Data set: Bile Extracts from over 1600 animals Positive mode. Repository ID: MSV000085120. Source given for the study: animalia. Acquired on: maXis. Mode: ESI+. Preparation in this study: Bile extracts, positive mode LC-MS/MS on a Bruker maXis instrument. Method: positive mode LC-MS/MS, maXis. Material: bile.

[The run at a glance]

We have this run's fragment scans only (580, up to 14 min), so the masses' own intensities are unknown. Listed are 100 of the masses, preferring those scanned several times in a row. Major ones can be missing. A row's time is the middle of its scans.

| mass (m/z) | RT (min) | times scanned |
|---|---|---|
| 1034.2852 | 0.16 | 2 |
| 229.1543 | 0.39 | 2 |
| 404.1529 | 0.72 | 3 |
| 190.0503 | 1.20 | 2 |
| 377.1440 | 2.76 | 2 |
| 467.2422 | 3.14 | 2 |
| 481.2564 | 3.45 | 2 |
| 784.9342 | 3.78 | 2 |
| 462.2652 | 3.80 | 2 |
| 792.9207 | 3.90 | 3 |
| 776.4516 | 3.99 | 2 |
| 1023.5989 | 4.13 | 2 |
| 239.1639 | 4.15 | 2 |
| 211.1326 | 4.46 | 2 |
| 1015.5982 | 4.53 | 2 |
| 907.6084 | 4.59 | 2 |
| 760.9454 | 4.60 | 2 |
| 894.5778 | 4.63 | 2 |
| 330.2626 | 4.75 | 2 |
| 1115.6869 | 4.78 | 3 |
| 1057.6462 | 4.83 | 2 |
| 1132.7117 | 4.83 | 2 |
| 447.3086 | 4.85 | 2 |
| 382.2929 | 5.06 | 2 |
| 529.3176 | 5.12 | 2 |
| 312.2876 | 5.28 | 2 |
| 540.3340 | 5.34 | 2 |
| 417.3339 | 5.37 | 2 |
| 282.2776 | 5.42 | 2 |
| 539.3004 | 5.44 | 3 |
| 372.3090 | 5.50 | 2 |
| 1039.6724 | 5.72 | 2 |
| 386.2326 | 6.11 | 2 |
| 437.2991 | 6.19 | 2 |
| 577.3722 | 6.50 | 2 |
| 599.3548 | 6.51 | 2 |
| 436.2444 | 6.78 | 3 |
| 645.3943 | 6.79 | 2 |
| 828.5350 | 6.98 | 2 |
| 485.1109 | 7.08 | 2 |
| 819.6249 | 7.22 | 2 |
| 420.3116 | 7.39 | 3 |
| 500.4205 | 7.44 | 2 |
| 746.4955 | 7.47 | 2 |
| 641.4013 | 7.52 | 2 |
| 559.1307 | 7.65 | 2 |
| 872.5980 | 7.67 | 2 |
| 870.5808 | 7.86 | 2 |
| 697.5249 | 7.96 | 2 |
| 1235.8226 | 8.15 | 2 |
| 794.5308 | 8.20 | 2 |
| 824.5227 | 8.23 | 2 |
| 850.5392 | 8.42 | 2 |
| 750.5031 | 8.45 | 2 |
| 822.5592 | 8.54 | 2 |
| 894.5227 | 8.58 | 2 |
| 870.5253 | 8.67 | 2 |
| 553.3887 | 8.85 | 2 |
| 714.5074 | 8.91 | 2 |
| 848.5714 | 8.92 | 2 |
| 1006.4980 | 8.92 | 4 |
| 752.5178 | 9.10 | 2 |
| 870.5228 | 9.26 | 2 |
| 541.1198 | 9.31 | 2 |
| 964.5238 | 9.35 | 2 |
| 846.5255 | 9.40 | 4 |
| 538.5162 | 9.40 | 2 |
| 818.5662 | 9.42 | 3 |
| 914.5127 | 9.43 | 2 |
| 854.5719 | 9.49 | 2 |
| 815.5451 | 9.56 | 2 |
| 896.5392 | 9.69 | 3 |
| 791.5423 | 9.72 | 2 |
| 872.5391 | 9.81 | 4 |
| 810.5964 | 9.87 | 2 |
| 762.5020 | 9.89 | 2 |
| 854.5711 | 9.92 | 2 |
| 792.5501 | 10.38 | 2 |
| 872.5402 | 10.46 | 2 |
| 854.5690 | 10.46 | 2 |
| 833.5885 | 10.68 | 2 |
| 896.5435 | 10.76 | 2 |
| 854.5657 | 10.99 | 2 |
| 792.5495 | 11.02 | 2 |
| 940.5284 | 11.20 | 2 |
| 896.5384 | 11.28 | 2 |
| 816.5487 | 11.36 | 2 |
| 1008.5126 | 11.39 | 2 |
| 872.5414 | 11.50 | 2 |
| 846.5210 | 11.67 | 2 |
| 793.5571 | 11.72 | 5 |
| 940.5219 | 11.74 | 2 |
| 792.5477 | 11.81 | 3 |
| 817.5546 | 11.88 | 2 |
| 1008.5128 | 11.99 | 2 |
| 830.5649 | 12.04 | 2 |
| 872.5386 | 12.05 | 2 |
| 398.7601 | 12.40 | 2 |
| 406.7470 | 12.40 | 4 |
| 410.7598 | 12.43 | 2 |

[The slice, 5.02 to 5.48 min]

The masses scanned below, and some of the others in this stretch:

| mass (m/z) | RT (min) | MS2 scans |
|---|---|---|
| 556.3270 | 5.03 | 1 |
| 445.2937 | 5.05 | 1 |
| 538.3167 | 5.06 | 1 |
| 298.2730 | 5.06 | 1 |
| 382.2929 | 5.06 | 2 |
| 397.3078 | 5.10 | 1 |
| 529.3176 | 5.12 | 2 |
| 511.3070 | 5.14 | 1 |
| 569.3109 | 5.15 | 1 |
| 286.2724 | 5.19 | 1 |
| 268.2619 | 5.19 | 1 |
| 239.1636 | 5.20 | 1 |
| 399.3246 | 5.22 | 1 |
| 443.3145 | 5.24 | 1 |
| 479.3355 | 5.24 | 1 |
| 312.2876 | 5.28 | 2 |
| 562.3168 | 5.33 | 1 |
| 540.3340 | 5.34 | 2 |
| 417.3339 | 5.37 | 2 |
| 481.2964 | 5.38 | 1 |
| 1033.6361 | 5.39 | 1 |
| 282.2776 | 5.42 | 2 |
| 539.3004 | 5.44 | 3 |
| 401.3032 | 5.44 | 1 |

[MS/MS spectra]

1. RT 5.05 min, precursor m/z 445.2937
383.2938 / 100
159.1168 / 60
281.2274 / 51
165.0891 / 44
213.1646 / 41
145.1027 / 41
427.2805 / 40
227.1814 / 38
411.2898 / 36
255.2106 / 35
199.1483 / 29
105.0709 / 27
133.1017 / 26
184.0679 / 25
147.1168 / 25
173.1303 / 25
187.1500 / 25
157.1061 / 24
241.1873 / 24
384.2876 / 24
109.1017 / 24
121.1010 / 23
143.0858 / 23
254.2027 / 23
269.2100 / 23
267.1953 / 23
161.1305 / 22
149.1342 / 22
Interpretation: Ion formula C27H41O5+; adduct and structure open. Likely class: Steroids and steroid derivatives.
Fragment ions:
- 427.2805 C27H39O4+
- 383.2938 C26H39O2+
- 281.2274 C21H29+
- 269.2100 C16H29O3+
- 267.1953 C16H27O3+
- 255.2106 C19H27+
- 254.2027 C19H26+•
- 213.1646 C16H21+
- 199.1483 C15H19+
- 159.1168 C12H15+
- 147.1168 C11H15+
- 143.0858 C11H11+
- 133.1017 C10H13+
- 121.1010 C9H13+
- 109.1017 C8H13+

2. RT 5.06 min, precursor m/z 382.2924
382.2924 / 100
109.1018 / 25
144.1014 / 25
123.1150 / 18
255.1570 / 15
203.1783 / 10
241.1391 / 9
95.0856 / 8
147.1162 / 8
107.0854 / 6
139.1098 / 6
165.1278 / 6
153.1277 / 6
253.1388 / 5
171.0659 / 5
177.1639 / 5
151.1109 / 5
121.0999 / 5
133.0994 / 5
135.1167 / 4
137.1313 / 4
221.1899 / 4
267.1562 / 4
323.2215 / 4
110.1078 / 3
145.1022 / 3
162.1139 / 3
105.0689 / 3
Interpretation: Ion formula C22H40NO4+; adduct and structure open.
Fragment ions:
- 382.2924 precursor
- 323.2215 C19H31O4+
- 255.1570 C14H23O4+
- 221.1899 C15H25O+
- 203.1783 C15H23+
- 177.1639 C13H21+
- 171.0659 C8H11O4+
- 165.1278 C11H17O+
- 153.1277 C10H17O+
- 151.1109 C10H15O+
- 147.1162 C11H15+
- 144.1014 C7H14NO2+
- 137.1313 C10H17+
- 135.1167 C10H15+
- 121.0999 C9H13+
- 109.1018 C8H13+
- 107.0854 C8H11+
- 105.0689 C8H9+
- 95.0856 C7H11+

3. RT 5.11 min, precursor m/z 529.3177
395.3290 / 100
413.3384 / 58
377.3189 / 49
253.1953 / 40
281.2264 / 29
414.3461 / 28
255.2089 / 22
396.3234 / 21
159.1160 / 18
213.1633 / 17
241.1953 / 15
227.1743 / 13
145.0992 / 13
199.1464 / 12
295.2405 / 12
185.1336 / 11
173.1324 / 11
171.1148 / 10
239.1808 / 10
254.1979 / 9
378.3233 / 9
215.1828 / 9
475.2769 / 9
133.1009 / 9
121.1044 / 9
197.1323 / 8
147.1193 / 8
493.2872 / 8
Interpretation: Ion formula probably C28H49O7S+. This ion alone may not settle the call. Much of the strong signal is not assigned to this ion.

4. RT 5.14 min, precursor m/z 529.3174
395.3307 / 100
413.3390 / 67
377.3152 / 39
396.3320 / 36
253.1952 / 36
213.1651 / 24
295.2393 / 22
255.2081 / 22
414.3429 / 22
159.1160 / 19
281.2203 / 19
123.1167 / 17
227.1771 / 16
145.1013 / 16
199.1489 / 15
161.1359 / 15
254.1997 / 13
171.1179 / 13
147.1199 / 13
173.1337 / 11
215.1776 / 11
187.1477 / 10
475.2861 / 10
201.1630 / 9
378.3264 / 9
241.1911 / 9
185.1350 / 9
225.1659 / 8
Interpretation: Ion formula C28H49O7S+; adduct and structure open. This ion alone may not settle the call.

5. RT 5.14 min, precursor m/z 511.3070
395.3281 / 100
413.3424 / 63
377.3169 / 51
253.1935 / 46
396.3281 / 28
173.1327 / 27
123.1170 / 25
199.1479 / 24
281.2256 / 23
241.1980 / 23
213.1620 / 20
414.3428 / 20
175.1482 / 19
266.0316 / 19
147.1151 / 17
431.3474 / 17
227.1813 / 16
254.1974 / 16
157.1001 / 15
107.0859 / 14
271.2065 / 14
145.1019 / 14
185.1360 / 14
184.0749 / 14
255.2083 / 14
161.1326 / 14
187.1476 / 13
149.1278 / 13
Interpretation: Ion C28H47O6S+, likely [M+H-2H2O]+ of C28H50O8S; structure open. Likely class: Steroids and steroid derivatives.
Ranked candidates for C28H50O8S [M+H-2H2O]+:
- 11% CC(CCC(C)C(C)(O)COS(=O)(=O)O)C1CCC2C3C(O)CC4CC(O)CCC4(C)C3CC(O)C12C (in silico)
- 89% something else
Fragment ions:
- 413.3424 C28H45O2+
- 281.2256 C21H29+
- 255.2083 C19H27+
- 253.1935 C19H25+
- 241.1980 C15H29S+
- 227.1813 C14H27S+
- 213.1620 C16H21+
- 199.1479 C15H19+
- 187.1476 C14H19+
- 185.1360 C11H21S+
- 175.1482 C13H19+
- 173.1327 C13H17+
- 161.1326 C12H17+
- 157.1001 C12H13+
- 145.1019 C11H13+
- 123.1170 C9H15+
- 107.0859 C8H11+

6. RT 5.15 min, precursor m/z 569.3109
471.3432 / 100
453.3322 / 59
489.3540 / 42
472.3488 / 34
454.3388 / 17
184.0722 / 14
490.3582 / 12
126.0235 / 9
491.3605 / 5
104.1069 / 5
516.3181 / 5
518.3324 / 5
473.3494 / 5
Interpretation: Ion formula probably C28H50NaO8S+. A better scan would help confirm this.
Fragment ions:
- 489.3540 C28H50NaO5+
- 471.3432 C28H48NaO4+

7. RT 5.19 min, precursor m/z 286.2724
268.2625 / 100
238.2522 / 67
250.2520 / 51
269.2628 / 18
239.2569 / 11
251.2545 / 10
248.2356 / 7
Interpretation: Ion formula C17H36NO2+; adduct and structure open. This ion alone may not settle the call.
Fragment ions:
- 268.2625 C17H34NO+
- 250.2520 C17H32N+
- 238.2522 C16H32N+

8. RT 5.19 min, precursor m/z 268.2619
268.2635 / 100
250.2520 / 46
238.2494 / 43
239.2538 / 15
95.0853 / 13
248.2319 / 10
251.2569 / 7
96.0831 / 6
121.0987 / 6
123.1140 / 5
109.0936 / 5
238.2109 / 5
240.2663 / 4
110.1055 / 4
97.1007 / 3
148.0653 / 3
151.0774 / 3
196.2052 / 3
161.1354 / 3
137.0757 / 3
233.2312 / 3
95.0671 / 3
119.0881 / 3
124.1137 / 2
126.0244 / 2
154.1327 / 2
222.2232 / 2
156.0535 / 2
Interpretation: Ion C17H34NO+, likely [M+H]+ of C17H33NO; structure open.

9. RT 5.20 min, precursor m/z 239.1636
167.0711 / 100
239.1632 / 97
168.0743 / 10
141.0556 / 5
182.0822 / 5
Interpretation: Ion formula probably C14H23O3+.
Ranked candidates for C14H22O3 [M+H]+:
- 5% CCC(C)CCc1oc(OC)c(C)c(=O)c1C (in silico)
- 4% 1,3,5-triethoxy-2-ethylbenzene, CCOc1cc(OCC)c(CC)c(OCC)c1
- 4% Nipyrone B, CCC(C)CC(C)c1oc(=O)c(C)c(O)c1C
- 87% something else
Fragment ions:
- 239.1632 precursor
- 167.0711 C9H11O3+

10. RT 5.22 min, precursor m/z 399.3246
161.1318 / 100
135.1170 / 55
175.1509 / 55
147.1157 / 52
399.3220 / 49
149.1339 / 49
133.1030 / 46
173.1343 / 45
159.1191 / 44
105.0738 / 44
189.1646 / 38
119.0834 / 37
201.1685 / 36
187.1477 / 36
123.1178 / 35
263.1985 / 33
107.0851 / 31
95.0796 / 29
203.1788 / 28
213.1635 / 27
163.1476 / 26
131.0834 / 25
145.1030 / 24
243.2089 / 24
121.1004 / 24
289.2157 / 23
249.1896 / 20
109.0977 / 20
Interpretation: Ion formula C27H43O2+; adduct and structure open.

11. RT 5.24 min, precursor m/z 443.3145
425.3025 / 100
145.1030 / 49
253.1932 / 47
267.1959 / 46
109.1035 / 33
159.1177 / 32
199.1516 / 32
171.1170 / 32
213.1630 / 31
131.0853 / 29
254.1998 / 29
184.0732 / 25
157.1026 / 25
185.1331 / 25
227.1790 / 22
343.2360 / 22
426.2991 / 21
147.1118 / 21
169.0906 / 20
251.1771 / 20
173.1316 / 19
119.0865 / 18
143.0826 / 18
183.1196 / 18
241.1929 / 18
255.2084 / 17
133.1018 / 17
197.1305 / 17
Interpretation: Ion C28H43O4+, likely [M+H-2H2O]+ of C28H46O6; structure open. Likely class: Steroids and steroid derivatives.
Fragment ions:
- 425.3025 C28H41O3+
- 267.1959 C16H27O3+
- 255.2084 C19H27+
- 253.1932 C19H25+
- 251.1771 C19H23+
- 241.1929 C18H25+
- 227.1790 C17H23+
- 213.1630 C16H21+
- 197.1305 C15H17+
- 185.1331 C14H17+
- 173.1316 C13H17+
- 171.1170 C13H15+
- 133.1018 C10H13+
- 131.0853 C10H11+

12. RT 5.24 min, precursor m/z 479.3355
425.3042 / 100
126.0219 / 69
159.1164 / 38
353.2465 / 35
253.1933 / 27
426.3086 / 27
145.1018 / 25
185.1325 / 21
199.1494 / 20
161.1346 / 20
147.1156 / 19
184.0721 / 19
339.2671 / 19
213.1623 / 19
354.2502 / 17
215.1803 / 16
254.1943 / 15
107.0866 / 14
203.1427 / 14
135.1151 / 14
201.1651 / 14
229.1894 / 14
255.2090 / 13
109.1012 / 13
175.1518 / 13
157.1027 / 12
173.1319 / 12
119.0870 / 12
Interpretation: Ion formula probably C28H47O6+.

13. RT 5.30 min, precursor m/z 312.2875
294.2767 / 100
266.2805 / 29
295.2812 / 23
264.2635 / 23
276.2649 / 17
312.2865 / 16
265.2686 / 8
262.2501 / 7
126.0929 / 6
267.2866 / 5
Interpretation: Ion formula C19H38NO2+; adduct and structure open. A better scan would help confirm this.
Fragment ions:
- 312.2865 precursor
- 294.2767 C19H36NO+

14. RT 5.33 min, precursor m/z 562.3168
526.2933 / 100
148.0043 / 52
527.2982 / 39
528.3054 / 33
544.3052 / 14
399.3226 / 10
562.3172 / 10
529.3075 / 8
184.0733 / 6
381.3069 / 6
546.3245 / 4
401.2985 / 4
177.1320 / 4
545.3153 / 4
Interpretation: Ion formula probably C29H49NNaO6S+. Likely class: Steroids and steroid derivatives.
Ranked candidates for C29H49NO6S [M+Na]+:
- 7% CC(=CCCC(C)C1CCC2C3C(O)CC4CC(O)CCC4(C)C3CCC12C)C(=O)NCCS(=O)(=O)O (in silico)
- 5% CCC1C(=O)C2C3CCC(C(C)CC(C)C(=O)NCCS(=O)(=O)O)C3(C)CCC2C2(C)CCC(O)CC12
- 88% something else
Fragment ions:
- 562.3172 precursor
- 544.3052 C29H47NNaO5S+
- 148.0043 C2H7NNaO3S+

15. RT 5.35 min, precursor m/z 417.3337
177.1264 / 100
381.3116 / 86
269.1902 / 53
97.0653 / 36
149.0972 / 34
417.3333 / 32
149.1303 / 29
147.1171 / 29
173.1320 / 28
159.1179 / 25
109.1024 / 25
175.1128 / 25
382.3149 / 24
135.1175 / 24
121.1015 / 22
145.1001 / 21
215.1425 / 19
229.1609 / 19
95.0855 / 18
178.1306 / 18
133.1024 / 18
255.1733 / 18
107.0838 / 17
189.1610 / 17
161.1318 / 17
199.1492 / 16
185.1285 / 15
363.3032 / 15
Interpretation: Ion formula C27H45O3+; adduct and structure open. Likely class: Steroids and steroid derivatives.
Ranked candidates for C27H44O3 [M+H]+:
- 5% CC(C(O)CCC(C)(C)O)C1CCC2C3CC=C4CC(=O)CCC4(C)C3CCC12C
- 4% 7alpha,25-dihydroxy-4-cholesten-3-one, CC(CCCC(C)(C)O)C1CCC2C3C(O)CC4=CC(=O)CCC4(C)C3CCC12C
- 4% 7alpha,24-dihydroxycholest-4-en-3-one, CC(C)C(O)CCC(C)C1CCC2C3C(O)CC4=CC(=O)CCC4(C)C3CCC12C
- 4% CC(C)CCCC(C)(O)C1CCC2C3CC(O)C4=CC(=O)CCC4(C)C3CCC21C
- 83% something else
Fragment ions:
- 417.3333 precursor
- 381.3116 C27H41O+
- 363.3032 C27H39+
- 215.1425 C15H19O+
- 177.1264 C12H17O+
- 173.1320 C13H17+
- 161.1318 C12H17+
- 147.1171 C11H15+
- 145.1001 C11H13+
- 135.1175 C10H15+
- 121.1015 C9H13+
- 97.0653 C6H9O+
- 95.0855 C7H11+

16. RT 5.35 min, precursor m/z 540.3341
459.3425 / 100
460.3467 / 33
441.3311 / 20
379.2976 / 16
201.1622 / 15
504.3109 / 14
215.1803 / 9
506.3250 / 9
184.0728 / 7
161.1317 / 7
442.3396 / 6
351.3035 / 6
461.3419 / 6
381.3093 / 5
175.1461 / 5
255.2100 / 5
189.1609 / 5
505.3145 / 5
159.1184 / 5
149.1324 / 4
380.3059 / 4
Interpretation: Ion formula probably C29H50NO6S+.
Fragment ions:
- 504.3109 C29H46NO4S+
- 459.3425 C29H47O4+
- 379.2976 C27H39O+
- 351.3035 C26H39+
- 255.2100 C19H27+
- 215.1803 C16H23+
- 201.1622 C15H21+
- 161.1317 C12H17+
- 149.1324 C11H17+

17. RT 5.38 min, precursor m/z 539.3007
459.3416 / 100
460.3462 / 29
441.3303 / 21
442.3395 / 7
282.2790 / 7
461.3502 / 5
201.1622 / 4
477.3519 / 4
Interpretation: Ion C27H48NaO7S+, likely [M+Na]+ of C27H48O7S; structure open. Likely class: Steroids and steroid derivatives.
Fragment ions:
- 459.3416 C27H48NaO4+
- 441.3303 C27H46NaO3+

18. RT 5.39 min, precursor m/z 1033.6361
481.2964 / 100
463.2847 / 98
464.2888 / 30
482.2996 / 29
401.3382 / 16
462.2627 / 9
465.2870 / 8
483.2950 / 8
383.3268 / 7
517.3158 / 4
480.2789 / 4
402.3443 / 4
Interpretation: Ion formula probably C54H97O14S2+. Likely class: Steroids and steroid derivatives.
Fragment ions:
- 401.3382 C27H45O2+

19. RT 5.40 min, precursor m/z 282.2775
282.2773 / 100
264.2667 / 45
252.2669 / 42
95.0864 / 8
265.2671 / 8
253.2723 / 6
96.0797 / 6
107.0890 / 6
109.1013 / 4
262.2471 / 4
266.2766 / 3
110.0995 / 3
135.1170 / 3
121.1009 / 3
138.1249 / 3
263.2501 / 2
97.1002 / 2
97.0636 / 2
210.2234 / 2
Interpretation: Ion formula C18H36NO+; adduct and structure open.
Fragment ions:
- 282.2773 precursor
- 264.2667 C18H34N+
- 252.2669 C17H34N+
- 135.1170 C10H15+
- 121.1009 C9H13+
- 109.1013 C8H13+
- 97.1002 C7H13+
- 97.0636 C6H9O+
- 96.0797 C6H10N+
- 95.0864 C7H11+

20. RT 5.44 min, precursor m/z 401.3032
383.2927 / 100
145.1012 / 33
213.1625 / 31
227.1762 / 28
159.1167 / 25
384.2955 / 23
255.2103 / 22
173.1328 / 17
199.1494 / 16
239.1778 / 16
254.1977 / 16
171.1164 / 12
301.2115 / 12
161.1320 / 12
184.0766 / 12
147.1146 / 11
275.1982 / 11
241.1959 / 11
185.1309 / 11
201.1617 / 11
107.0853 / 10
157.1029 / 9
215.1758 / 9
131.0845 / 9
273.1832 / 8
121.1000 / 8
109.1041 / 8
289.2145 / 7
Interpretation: Likely CCOC(=O)CCC(C)C1CCC2C3C(O)CC4CC(O)CCC4(C)C3CC(O)C12C or a close isomer (C26H44O5, [M+H-2H2O]+). Likely class: Steroids and steroid derivatives.
Ranked candidates for C26H44O5 [M+H-2H2O]+:
- 32% CCOC(=O)CCC(C)C1CCC2C3C(O)CC4CC(O)CCC4(C)C3CC(O)C12C
- 3% Dihomocholic acid, CC(CCCCC(=O)O)C1CCC2C3C(O)CC4CC(O)CCC4(C)C3CC(O)C12C
- 65% something else
Fragment ions:
- 383.2927 C26H39O2+
- 289.2145 C19H29O2+
- 275.1982 C18H27O2+
- 273.1832 C18H25O2+
- 255.2103 C19H27+
- 241.1959 C18H25+
- 239.1778 C18H23+
- 213.1625 C16H21+
- 185.1309 C14H17+
- 173.1328 C13H17+
- 171.1164 C13H15+
- 161.1320 C12H17+
- 159.1167 C12H15+
- 145.1012 C11H13+
- 131.0845 C10H11+
- 121.1000 C9H13+
- 107.0853 C8H11+

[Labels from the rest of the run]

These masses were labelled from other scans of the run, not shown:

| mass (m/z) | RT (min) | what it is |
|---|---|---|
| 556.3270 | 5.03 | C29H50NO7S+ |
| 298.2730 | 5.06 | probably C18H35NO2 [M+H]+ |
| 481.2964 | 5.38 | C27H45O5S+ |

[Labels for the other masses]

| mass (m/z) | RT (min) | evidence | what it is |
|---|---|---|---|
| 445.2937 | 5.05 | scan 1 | C27H41O5+ |
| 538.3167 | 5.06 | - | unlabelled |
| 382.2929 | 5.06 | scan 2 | C22H40NO4+ |
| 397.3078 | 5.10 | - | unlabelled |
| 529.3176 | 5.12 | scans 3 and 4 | tentatively C28H49O7S+ (the spectrum may be mixed) |
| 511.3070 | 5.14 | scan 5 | probably C28H50O8S [M+H-2H2O]+ |
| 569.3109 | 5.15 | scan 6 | tentatively C28H50NaO8S+ |
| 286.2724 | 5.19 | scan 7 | probably C17H36NO2+ |
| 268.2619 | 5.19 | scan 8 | probably C17H33NO [M+H]+ |
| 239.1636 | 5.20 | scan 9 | tentatively C14H23O3+ |
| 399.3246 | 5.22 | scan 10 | probably C27H43O2+ |
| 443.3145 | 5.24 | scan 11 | probably C28H46O6 [M+H-2H2O]+ |
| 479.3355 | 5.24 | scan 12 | tentatively C28H47O6+ |
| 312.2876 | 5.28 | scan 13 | probably C19H38NO2+ |
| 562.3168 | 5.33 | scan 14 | tentatively C29H49NNaO6S+ |
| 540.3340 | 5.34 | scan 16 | tentatively C29H50NO6S+ |
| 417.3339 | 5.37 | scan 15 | C27H45O3+ |
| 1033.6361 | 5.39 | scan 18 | tentatively C54H97O14S2+ |
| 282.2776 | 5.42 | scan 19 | C18H36NO+ |
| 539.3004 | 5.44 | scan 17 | probably C27H48O7S [M+Na]+ |
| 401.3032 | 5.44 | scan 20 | likely CCOC(=O)CCC(C)C1CCC2C3C(O)CC4CC(O)CCC4(C)C3CC(O)C12C or an isomer, C26H44O5 [M+H-2H2O]+ |